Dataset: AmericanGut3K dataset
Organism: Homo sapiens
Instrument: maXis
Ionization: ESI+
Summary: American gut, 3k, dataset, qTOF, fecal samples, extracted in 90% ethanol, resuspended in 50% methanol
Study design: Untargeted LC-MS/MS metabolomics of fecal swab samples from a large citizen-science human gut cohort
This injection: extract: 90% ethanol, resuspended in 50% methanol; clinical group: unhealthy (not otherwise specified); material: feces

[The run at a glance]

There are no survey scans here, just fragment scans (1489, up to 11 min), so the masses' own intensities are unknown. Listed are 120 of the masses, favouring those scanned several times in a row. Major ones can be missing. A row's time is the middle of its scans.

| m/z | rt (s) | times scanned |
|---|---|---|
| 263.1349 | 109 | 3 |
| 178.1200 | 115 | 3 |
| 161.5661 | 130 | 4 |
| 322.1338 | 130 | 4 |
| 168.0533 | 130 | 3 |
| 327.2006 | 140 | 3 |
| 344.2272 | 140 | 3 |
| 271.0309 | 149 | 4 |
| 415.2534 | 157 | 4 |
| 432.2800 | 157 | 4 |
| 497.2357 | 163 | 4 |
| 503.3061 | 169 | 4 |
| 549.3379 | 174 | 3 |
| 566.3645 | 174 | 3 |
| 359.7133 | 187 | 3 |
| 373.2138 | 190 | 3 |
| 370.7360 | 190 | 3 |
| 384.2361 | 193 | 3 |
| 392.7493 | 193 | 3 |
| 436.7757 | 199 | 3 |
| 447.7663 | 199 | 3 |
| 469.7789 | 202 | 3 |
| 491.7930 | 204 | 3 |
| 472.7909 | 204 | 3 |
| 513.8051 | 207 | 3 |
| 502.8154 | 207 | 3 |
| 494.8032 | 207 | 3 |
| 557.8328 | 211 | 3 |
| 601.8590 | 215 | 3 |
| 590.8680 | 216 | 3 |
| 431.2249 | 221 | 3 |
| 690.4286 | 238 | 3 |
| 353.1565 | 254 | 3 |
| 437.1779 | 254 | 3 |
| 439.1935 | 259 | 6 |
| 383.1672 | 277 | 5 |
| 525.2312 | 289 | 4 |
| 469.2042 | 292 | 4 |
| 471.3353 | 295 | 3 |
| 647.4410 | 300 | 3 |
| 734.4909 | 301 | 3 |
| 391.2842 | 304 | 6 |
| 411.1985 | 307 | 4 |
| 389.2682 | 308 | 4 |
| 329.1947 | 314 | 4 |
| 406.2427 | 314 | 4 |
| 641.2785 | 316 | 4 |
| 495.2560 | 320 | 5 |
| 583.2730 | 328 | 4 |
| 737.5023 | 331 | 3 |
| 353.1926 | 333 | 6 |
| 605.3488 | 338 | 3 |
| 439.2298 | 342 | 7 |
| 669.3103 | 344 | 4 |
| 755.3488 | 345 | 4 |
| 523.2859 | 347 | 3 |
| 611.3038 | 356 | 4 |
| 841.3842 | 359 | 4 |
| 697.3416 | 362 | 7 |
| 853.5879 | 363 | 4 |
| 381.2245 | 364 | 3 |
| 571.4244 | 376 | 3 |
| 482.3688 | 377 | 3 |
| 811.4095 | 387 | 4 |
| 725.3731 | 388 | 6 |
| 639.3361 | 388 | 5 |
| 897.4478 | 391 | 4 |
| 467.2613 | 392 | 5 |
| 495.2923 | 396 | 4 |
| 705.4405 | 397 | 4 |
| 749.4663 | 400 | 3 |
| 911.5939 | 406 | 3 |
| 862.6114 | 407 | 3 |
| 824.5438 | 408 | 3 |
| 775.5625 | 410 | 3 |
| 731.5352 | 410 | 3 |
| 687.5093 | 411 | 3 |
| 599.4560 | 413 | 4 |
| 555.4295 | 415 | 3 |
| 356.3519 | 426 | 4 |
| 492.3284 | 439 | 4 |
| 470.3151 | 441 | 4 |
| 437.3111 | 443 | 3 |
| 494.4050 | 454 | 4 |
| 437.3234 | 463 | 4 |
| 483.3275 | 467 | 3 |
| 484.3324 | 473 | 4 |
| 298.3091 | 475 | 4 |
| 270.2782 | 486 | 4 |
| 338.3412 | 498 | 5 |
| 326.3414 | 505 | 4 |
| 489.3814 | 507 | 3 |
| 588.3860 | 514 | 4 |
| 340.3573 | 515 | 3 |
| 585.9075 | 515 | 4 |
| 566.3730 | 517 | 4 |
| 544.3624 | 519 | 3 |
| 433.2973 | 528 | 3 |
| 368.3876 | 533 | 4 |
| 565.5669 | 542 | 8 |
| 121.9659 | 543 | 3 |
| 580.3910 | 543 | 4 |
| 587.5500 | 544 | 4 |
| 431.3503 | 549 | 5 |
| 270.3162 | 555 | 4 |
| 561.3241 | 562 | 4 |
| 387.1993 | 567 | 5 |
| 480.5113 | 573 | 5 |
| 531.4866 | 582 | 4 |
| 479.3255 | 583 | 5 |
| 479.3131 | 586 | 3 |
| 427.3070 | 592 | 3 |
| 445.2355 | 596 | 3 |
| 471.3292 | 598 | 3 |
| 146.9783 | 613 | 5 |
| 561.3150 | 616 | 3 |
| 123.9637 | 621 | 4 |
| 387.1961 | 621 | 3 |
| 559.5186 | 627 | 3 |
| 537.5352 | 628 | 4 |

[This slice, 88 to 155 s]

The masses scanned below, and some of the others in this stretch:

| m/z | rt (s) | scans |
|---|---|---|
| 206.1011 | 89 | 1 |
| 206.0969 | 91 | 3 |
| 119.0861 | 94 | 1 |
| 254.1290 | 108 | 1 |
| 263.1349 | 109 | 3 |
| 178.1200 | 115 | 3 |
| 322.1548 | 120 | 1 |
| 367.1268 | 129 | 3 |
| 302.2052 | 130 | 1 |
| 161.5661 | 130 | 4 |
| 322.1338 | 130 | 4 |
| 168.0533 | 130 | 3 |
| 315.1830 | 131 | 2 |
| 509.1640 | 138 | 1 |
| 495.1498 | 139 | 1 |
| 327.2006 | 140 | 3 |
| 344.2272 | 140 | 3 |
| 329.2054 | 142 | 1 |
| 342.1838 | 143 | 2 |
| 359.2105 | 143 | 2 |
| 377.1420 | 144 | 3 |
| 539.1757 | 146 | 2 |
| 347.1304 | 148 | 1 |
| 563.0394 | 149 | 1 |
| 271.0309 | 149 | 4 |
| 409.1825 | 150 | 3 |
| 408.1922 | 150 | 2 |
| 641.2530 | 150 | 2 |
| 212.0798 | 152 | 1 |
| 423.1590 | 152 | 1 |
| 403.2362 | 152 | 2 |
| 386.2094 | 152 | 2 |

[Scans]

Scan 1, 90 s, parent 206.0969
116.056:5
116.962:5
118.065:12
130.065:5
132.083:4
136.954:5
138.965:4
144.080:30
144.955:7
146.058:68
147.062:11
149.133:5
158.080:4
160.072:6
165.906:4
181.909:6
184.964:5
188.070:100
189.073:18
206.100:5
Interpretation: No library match. No confident formula.

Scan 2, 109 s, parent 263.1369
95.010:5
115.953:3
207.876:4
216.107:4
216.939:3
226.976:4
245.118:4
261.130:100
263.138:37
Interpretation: Best ion formula, uncertain: C12H20N2NaO3+. Another ion of the same compound would help confirm this.

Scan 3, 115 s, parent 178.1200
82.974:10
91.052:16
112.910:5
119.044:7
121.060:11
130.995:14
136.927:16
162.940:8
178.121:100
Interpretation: Best ion formula, uncertain: C9H17NNaO+. A better scan would help confirm this.

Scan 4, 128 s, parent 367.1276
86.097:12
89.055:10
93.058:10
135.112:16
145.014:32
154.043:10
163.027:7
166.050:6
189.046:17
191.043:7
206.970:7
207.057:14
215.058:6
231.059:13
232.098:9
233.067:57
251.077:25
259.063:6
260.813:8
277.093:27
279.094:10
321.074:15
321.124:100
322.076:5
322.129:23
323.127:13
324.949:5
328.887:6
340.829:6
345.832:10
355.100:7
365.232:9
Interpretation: C20H19N2O5+; most likely C20H18N2O5 as [M+H]+. No structure assigned. A better scan would help confirm this. Estimated probability 0.74.
Peaks:
  321.124 = C19H17N2O3+ (CH2O2 lost)
  321.074 = C19H13O5+ (CH6N2 lost)
  277.093 = C14H15NO5+•
  251.077 = C12H13NO5+•
  233.067 = C12H11NO4+•
  166.050 = C8H8NO3+

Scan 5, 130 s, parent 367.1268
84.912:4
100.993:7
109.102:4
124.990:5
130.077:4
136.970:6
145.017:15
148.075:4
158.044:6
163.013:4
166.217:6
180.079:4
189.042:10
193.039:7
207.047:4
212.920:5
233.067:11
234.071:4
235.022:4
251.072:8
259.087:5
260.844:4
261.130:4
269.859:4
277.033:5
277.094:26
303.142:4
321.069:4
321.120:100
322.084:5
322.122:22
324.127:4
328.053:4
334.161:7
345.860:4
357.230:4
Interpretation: Best ion formula, uncertain: C20H19N2O5+. A better scan would help confirm this.

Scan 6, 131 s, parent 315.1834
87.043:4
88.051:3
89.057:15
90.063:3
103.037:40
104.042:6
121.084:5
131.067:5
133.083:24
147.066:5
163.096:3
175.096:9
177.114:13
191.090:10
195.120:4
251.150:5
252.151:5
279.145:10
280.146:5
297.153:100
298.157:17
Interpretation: Probably not a sample metabolite as such: magnesium adduct ion, MgC15H31O3S+. Estimated probability 0.50.

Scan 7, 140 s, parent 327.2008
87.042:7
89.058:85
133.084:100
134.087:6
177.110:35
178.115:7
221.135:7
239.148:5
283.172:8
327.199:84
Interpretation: Composition C14H31O8+; not identified further. A better scan would help confirm this. Much of the strong signal is not assigned to this ion.

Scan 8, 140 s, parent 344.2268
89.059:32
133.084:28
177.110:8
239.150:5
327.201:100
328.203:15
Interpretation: Likely heptaethylene glycol, OCCOCCOCCOCCOCCOCCOCCO (C14H30O8, [M+NH4]+). Estimated probability 0.89. Class: Organooxygen compounds. A better scan would help confirm this.
Peaks:
  327.201 = C14H31O8+ (NH3 lost)
  239.150 = C10H23O6+ from *OCCOCCOCCOCCOCCO
  89.059 = C4H9O2+ from *CCOCCO
Ranked candidates for C14H30O8 [M+NH4]+:
  heptaethylene glycol, OCCOCCOCCOCCOCCOCCOCCO: 0.89
  other: 0.11

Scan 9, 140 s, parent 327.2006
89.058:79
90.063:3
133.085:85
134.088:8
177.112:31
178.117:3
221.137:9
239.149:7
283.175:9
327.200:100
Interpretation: Appears at about the same time as scan 8, and the two masses fit one molecule, C14H30O8, as [M+NH4]+ there and [M+H]+ here. That would make the ion C14H31O8+.

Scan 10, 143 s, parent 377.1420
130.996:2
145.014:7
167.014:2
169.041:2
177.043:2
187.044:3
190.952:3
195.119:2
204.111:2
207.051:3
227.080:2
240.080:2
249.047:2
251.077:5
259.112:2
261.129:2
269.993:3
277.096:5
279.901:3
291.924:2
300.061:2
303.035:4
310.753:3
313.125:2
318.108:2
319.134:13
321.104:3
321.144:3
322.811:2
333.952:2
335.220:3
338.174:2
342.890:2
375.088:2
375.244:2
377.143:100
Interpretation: Best ion formula, uncertain: C14H26NaO10+. A better scan would help confirm this.

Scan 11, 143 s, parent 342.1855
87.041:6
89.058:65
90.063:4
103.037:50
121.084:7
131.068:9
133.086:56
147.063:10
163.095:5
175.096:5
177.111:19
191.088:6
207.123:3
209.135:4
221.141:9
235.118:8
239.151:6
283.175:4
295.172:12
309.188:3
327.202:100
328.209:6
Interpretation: Probably not a sample metabolite as such: magnesium adduct ion, MgC18H28N3S+. Estimated probability 0.64.

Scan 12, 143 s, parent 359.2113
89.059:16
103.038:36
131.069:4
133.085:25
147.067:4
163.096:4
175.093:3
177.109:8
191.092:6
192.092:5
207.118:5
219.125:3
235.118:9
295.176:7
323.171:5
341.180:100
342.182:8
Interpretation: Probably not a sample metabolite as such: magnesium adduct ion, MgC17H35O4S+. Estimated probability 0.81.

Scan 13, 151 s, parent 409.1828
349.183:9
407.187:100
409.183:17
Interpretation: Best ion formula, uncertain: C16H34KO9+. Another ion of the same compound would help confirm this. Much of the strong signal is not assigned to this ion.

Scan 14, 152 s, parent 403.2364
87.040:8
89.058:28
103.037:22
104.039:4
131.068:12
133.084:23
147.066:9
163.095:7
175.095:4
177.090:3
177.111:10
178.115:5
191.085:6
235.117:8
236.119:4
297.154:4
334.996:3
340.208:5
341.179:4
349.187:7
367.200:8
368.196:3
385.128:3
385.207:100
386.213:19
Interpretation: Probably not a sample metabolite as such: magnesium adduct ion, MgC14H36N4O6Na+. Estimated probability 0.73.

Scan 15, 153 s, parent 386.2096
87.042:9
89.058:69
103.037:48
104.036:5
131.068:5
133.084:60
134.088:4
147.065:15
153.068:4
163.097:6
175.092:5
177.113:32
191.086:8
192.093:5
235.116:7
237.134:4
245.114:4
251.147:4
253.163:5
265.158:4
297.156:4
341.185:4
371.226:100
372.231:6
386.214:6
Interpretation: Probably not a sample metabolite as such: magnesium adduct ion, MgC13H34N2O9+. Estimated probability 0.74.

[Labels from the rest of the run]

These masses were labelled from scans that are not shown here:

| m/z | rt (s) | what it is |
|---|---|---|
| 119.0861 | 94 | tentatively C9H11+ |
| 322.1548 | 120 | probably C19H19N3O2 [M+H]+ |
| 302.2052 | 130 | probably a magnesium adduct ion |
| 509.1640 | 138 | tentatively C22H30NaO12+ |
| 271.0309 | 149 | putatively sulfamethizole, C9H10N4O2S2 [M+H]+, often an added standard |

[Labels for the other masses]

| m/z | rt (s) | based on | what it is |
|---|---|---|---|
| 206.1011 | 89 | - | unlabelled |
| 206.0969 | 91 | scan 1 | unlabelled |
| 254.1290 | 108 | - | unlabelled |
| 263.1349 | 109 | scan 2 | tentatively C12H20N2NaO3+ |
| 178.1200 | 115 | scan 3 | tentatively C9H17NNaO+ |
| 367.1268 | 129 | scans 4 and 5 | probably C20H18N2O5 [M+H]+ |
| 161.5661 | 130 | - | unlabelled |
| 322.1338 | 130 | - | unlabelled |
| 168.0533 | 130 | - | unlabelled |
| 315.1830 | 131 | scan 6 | probably a magnesium adduct ion, in a PEG-type series, so probably a contaminant |
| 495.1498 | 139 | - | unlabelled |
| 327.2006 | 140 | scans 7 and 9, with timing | probably [M+H]+ of the molecule that gives 344.2272 (likely heptaethylene glycol), usually a lab contaminant |
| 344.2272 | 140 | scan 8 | likely heptaethylene glycol, C14H30O8 [M+NH4]+, usually a lab contaminant |
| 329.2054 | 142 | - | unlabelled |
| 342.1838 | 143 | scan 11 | probably a magnesium adduct ion, in a PEG-type series, so probably a contaminant |
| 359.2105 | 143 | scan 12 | probably a magnesium adduct ion, in a PEG-type series, so probably a contaminant |
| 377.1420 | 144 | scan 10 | tentatively C14H26NaO10+ |
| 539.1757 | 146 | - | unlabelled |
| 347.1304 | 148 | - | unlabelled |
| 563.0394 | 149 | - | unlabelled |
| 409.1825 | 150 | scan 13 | tentatively C16H34KO9+ (the spectrum may be mixed) |
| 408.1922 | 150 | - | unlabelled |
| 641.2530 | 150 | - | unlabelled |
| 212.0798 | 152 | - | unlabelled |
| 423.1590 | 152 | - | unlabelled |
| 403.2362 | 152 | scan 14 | probably a magnesium adduct ion, in a PEG-type series, so probably a contaminant |
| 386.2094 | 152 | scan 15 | probably a magnesium adduct ion, in a PEG-type series, so probably a contaminant |

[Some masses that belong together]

- At 140 s, 2 masses probably come from one molecule, likely heptaethylene glycol (C14H30O8), usually a lab contaminant: 344.2272 [M+NH4]+ and 327.2006 [M+H]+.